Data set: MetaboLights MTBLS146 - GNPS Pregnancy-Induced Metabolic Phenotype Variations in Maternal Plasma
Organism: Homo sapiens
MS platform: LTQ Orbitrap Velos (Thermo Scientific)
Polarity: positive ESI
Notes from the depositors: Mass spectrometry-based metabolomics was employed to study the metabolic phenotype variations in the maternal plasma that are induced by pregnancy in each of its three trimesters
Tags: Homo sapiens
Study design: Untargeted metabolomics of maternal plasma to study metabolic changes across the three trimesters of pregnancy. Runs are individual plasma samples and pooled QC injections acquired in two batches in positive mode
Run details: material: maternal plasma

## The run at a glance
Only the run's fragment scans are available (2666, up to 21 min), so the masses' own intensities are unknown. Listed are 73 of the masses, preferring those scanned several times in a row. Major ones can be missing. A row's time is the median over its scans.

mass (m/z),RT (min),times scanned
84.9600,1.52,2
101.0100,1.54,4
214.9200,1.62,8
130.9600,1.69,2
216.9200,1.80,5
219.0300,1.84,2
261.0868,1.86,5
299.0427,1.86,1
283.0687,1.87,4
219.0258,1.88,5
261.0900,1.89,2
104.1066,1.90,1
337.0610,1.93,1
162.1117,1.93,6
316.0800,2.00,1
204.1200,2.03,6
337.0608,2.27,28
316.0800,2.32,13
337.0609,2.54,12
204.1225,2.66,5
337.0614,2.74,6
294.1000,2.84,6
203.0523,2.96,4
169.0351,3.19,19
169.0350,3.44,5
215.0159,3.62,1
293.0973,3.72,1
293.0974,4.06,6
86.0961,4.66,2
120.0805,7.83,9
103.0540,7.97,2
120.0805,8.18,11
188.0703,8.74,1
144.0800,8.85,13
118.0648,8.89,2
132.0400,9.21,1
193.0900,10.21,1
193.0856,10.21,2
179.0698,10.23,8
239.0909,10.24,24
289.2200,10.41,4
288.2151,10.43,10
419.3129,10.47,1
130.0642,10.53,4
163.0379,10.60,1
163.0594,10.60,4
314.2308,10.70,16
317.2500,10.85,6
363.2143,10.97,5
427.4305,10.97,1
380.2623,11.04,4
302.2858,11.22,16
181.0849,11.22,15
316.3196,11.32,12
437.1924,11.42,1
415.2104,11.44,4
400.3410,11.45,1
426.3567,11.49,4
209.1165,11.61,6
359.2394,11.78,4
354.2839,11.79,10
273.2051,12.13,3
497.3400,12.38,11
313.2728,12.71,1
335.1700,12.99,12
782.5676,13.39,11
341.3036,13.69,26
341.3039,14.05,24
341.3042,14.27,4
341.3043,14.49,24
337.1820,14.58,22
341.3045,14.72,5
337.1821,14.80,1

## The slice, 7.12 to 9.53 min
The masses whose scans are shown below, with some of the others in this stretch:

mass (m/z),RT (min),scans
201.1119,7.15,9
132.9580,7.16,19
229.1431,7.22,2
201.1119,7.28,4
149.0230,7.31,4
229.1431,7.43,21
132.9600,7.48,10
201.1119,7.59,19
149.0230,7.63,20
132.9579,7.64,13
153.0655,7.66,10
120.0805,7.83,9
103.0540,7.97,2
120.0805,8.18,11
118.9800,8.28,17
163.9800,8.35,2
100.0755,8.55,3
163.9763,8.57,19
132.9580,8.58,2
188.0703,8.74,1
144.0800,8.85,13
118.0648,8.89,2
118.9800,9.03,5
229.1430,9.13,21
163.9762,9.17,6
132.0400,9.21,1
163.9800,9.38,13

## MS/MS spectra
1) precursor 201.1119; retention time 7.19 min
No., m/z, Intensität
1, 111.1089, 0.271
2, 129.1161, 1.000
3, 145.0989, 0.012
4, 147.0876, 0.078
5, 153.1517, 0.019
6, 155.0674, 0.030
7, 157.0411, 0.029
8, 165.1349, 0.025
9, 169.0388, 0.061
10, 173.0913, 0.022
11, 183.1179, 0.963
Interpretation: Best ion formula, uncertain: C10H17O4+. A better scan would help confirm this. Much of the strong signal is not assigned to this ion.

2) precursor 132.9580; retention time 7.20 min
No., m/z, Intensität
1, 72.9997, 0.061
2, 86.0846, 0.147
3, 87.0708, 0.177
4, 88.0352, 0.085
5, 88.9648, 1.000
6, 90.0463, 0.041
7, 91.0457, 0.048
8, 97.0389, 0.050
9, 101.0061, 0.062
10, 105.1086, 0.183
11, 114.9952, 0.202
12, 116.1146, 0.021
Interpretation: Likely inorganic or metal-containing ion. A better scan would help confirm this.

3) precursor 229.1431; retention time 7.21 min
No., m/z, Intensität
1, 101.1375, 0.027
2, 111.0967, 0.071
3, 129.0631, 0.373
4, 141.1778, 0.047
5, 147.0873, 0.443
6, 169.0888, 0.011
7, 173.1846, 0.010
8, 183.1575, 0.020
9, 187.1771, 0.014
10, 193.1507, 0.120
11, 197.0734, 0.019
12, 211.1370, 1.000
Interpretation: Best ion formula, uncertain: C12H21O4+. A better scan would help confirm this. Much of the strong signal is not assigned to this ion.

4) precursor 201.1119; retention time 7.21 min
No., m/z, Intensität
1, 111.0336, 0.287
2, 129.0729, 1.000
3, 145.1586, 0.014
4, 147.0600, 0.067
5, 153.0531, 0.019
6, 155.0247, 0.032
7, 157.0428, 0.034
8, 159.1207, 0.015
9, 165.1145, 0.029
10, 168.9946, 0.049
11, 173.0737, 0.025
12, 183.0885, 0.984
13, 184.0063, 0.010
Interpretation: Best ion formula, uncertain: C10H17O4+. A better scan would help confirm this. Much of the strong signal is not assigned to this ion.

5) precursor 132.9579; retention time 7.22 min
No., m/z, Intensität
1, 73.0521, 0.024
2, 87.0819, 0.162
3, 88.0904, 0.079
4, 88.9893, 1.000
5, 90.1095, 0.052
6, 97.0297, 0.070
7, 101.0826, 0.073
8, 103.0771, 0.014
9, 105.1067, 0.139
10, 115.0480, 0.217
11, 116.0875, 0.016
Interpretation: Likely inorganic or metal-containing ion. A better scan would help confirm this.

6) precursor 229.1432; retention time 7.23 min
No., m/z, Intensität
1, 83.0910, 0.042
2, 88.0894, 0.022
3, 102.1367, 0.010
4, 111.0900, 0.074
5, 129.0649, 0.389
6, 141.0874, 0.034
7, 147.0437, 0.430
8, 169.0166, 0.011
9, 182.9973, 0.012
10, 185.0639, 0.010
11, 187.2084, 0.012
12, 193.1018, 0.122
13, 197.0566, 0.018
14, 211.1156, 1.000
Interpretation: Best ion formula, uncertain: C12H21O4+. A better scan would help confirm this. Much of the strong signal is not assigned to this ion.

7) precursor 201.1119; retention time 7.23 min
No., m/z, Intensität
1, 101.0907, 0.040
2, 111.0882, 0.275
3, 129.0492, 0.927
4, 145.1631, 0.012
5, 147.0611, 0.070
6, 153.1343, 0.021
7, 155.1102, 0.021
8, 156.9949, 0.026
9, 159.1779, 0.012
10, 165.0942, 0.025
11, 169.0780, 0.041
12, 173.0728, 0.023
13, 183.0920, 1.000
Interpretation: Best ion formula, uncertain: C10H17O4+. A better scan would help confirm this. Much of the strong signal is not assigned to this ion.

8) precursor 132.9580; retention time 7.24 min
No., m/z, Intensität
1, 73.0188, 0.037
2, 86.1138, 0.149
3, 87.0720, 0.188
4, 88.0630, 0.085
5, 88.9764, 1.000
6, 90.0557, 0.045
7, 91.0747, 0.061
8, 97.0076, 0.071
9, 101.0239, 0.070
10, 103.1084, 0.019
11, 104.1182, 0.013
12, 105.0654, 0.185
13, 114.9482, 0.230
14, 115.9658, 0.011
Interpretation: Likely inorganic or metal-containing ion. A better scan would help confirm this.

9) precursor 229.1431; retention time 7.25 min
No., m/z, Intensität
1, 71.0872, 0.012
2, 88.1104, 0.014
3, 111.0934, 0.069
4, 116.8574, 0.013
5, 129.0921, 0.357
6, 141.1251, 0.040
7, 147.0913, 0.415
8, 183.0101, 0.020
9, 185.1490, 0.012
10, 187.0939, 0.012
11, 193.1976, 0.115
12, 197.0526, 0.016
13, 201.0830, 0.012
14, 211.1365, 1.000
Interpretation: Best ion formula, uncertain: C12H21O4+.

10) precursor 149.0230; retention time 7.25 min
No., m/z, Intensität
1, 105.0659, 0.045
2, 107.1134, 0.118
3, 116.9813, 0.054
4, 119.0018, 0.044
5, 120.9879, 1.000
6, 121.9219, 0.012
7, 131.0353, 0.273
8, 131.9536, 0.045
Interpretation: Best ion formula, uncertain: C8H5O3+. A better scan would help confirm this. Much of the strong signal is not assigned to this ion.

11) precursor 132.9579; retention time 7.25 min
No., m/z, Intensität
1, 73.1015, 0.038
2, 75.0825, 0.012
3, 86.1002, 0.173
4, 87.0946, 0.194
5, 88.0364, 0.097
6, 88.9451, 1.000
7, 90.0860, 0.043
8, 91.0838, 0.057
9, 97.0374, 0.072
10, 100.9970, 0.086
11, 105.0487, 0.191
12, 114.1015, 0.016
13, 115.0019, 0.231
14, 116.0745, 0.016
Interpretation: Likely inorganic or metal-containing ion. A better scan would help confirm this.

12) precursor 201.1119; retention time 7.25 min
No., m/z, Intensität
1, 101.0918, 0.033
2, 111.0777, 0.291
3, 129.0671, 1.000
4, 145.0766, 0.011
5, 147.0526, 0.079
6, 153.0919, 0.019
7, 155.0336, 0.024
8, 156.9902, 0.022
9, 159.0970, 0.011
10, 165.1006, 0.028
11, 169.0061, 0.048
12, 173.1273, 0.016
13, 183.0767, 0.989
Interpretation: Best ion formula, uncertain: C10H17O4+. A better scan would help confirm this. Much of the strong signal is not assigned to this ion.

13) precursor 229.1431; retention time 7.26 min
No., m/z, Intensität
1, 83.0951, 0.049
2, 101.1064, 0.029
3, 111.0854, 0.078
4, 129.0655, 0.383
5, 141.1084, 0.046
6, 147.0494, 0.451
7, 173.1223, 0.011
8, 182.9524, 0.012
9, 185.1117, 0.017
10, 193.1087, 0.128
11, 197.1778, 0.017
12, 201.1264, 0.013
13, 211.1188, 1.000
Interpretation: Best ion formula, uncertain: C12H21O4+. A better scan would help confirm this. Much of the strong signal is not assigned to this ion.

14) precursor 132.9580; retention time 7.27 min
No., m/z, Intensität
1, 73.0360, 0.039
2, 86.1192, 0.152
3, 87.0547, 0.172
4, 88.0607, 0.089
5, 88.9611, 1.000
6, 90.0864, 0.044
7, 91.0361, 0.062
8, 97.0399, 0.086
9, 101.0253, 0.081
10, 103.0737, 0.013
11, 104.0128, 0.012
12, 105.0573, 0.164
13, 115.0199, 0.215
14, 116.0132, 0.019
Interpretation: Likely inorganic or metal-containing ion. A better scan would help confirm this.

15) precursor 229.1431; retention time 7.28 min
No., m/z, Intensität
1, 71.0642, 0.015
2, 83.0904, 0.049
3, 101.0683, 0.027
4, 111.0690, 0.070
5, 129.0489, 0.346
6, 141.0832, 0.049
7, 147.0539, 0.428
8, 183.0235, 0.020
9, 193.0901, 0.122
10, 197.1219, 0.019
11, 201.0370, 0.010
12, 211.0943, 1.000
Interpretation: Ion formula C12H21O4+; adduct and structure open. A better scan would help confirm this. Much of the strong signal is not assigned to this ion.

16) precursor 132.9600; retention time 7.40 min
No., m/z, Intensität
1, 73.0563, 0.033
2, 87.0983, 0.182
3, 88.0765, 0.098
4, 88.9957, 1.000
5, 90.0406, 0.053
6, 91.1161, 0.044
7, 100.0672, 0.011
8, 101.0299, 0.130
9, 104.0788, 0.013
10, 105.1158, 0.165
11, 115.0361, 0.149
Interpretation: Likely inorganic or metal-containing ion. A better scan would help confirm this.

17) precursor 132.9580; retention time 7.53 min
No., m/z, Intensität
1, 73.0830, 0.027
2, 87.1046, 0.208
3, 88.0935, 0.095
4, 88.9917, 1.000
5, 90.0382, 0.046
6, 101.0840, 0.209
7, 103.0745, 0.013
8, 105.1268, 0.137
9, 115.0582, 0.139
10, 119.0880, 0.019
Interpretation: Likely inorganic or metal-containing ion. A better scan would help confirm this.

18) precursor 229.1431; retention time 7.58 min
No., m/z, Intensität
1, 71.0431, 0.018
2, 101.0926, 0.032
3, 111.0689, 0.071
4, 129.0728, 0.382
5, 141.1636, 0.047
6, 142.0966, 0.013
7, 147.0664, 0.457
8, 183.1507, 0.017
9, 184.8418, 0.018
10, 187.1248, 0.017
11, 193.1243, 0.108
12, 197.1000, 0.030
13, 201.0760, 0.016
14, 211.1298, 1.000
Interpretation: Ion C12H21O4+, likely [M+H]+ of C12H20O4; structure open.

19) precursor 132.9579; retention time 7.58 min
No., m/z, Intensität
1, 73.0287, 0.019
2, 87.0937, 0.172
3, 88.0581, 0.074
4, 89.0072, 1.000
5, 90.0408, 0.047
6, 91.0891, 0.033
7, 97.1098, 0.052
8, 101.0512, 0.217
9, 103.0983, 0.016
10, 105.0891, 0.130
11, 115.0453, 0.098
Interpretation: Likely inorganic or metal-containing ion. A better scan would help confirm this.

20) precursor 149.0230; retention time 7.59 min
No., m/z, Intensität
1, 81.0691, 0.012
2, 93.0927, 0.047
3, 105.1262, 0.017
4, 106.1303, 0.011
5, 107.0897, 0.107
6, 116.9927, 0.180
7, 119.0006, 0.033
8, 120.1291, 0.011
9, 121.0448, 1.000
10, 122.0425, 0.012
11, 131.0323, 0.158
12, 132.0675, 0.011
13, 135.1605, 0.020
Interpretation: Best ion formula, uncertain: C8H5O3+. A better scan would help confirm this. Much of the strong signal is not assigned to this ion.

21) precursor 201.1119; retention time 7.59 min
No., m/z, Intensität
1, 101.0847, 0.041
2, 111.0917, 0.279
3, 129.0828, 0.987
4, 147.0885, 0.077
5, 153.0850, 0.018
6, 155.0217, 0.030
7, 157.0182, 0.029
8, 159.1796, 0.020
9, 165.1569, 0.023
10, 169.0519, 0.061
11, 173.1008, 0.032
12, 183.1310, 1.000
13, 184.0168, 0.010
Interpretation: Best ion formula, uncertain: C10H17O4+. A better scan would help confirm this. Much of the strong signal is not assigned to this ion.

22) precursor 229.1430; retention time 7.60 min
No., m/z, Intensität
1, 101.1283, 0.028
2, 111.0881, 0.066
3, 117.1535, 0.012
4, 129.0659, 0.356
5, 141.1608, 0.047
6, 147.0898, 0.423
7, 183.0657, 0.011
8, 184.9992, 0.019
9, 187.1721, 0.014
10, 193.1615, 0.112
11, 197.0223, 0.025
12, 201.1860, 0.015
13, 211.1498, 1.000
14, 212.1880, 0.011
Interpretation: Best ion formula, uncertain: C12H21O4+. A better scan would help confirm this. Much of the strong signal is not assigned to this ion.

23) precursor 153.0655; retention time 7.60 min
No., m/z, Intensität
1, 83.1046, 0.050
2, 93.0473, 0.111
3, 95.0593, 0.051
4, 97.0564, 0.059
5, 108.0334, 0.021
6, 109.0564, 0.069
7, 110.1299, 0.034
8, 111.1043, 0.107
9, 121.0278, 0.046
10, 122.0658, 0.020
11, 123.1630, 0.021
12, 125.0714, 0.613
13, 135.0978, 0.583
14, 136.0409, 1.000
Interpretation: [M+H]+ of C7H8N2O2; best candidate, uncertain: N1-Methyl-4-pyridone-3-carboxamide, Cn1ccc(=O)c(C(N)=O)c1.
Ranked candidates for C7H8N2O2 [M+H]+: N1-Methyl-4-pyridone-3-carboxamide, Cn1ccc(=O)c(C(N)=O)c1: 56% | other: 44%
Fragment ions: 95.0593 = C5H7N2+ | 125.0714 = C6H9N2O+ | 136.0409 = C7H6NO2+

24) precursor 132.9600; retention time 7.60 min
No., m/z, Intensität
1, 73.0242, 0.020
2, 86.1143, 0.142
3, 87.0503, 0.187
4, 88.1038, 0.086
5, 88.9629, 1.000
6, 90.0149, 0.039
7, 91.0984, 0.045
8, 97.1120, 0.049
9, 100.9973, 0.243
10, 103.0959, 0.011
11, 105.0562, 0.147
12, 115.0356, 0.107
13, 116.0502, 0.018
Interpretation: Likely inorganic or metal-containing ion. A better scan would help confirm this.

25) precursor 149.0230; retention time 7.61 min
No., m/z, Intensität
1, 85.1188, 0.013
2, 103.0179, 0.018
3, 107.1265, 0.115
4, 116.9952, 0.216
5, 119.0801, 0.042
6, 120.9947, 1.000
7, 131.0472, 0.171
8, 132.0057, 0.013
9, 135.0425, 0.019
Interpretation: Best ion formula, uncertain: C8H5O3+. A better scan would help confirm this. Much of the strong signal is not assigned to this ion.

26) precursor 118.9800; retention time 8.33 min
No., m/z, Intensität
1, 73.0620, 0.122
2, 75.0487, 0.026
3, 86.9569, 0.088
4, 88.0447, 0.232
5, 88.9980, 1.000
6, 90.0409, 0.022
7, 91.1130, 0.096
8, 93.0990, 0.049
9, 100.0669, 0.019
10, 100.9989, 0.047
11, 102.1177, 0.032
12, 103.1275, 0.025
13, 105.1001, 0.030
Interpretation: Likely inorganic or metal-containing ion. A better scan would help confirm this.

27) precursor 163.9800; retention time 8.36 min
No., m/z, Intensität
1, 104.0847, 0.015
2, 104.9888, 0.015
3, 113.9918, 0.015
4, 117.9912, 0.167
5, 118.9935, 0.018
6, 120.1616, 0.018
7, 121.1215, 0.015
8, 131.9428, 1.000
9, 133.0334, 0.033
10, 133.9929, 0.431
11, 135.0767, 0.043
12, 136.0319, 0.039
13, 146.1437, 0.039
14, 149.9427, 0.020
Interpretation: Probably not a sample metabolite as such: iron adduct ion, FeC6H6NO+. A better scan would help confirm this.

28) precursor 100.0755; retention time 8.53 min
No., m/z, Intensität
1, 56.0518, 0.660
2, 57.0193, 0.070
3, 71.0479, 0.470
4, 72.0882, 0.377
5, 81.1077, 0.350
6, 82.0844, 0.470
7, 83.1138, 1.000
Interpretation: Best ion formula, uncertain: C5H10NO+. Much of the strong signal is not assigned to this ion.

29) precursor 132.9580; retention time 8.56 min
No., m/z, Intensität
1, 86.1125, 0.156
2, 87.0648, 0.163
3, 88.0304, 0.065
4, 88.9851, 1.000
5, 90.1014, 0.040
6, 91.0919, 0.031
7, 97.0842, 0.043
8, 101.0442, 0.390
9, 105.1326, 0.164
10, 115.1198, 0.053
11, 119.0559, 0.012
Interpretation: Likely inorganic or metal-containing ion. A better scan would help confirm this.

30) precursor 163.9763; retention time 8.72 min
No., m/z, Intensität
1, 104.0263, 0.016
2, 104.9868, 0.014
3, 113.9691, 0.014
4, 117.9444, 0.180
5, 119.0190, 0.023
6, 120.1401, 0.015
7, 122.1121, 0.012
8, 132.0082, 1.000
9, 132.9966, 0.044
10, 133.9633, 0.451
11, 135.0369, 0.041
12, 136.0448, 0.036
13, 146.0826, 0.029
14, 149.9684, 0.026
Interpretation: Likely inorganic or metal-containing ion. A better scan would help confirm this.

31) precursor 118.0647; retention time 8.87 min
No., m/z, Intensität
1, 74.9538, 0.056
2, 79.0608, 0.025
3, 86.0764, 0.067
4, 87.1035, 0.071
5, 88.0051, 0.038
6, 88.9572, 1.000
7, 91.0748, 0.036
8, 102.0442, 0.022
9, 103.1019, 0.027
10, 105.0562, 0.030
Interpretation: Best ion formula, uncertain: C8H8N+. A better scan would help confirm this. Much of the strong signal is not assigned to this ion.

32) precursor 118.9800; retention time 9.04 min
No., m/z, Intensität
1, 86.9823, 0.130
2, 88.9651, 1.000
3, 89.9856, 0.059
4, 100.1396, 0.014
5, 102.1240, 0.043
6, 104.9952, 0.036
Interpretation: Likely inorganic or metal-containing ion.

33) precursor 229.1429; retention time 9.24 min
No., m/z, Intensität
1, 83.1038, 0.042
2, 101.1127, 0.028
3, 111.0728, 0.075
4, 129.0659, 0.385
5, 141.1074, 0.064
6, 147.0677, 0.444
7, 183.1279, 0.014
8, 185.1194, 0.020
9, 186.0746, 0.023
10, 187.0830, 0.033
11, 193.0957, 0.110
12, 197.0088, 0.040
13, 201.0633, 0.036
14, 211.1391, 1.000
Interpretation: Ion formula C12H21O4+; adduct and structure open. A better scan would help confirm this. Much of the strong signal is not assigned to this ion.

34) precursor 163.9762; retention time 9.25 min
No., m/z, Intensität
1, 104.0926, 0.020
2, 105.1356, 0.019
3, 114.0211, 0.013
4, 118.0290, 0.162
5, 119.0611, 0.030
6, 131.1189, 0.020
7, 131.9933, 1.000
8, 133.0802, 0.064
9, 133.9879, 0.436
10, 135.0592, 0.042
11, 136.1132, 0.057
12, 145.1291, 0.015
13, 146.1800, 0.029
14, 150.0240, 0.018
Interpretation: Likely inorganic or metal-containing ion. A better scan would help confirm this.

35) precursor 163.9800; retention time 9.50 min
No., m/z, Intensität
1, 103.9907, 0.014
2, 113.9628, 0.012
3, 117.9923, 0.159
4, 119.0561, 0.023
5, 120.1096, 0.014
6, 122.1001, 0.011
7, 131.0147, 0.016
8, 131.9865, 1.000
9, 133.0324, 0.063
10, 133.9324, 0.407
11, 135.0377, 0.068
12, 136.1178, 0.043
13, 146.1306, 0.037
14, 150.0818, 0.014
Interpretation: Likely inorganic or metal-containing ion.

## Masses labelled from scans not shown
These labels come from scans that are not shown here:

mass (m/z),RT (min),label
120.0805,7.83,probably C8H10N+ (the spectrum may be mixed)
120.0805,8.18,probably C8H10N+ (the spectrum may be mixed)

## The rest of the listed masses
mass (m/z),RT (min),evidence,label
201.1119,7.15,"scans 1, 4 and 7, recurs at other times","tentatively C10H17O4+ (the spectrum may be mixed) (perhaps background, or a peak's tail)"
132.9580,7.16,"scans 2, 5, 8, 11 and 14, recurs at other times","probably an inorganic or metal-containing ion (perhaps background, or a peak's tail)"
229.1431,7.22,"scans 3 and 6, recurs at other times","tentatively C12H21O4+ (the spectrum may be mixed) (perhaps background, or a peak's tail)"
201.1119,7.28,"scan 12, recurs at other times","tentatively C10H17O4+ (the spectrum may be mixed) (perhaps background, or a peak's tail)"
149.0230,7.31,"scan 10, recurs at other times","tentatively C8H5O3+ (the spectrum may be mixed) (perhaps background, or a peak's tail)"
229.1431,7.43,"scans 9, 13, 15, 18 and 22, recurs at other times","probably C12H20O4 [M+H]+ (perhaps background, or a peak's tail)"
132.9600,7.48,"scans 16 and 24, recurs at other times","probably an inorganic or metal-containing ion (perhaps background, or a peak's tail)"
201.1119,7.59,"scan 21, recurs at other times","tentatively C10H17O4+ (the spectrum may be mixed) (perhaps background, or a peak's tail)"
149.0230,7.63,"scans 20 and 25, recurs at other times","tentatively C8H5O3+ (the spectrum may be mixed) (perhaps background, or a peak's tail)"
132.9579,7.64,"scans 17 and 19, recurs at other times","probably an inorganic or metal-containing ion (perhaps background, or a peak's tail)"
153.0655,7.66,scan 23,"tentatively N1-Methyl-4-pyridone-3-carboxamide, C7H8N2O2 [M+H]+"
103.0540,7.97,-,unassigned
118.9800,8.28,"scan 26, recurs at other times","probably an inorganic or metal-containing ion (perhaps background, or a peak's tail)"
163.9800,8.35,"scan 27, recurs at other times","probably an iron adduct ion (perhaps background, or a peak's tail)"
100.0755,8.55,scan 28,tentatively C5H10NO+ (the spectrum may be mixed)
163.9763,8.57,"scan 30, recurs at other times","probably an inorganic or metal-containing ion (perhaps background, or a peak's tail)"
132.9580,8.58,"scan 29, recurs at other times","probably an inorganic or metal-containing ion (perhaps background, or a peak's tail)"
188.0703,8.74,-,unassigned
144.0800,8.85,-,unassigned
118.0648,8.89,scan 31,tentatively C8H8N+ (the spectrum may be mixed)
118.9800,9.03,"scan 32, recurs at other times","probably an inorganic or metal-containing ion (perhaps background, or a peak's tail)"
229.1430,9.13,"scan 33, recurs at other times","probably C12H21O4+ (the spectrum may be mixed) (perhaps background, or a peak's tail)"
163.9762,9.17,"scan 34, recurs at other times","probably an inorganic or metal-containing ion (perhaps background, or a peak's tail)"
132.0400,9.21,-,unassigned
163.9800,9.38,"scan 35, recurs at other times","probably an inorganic or metal-containing ion (perhaps background, or a peak's tail)"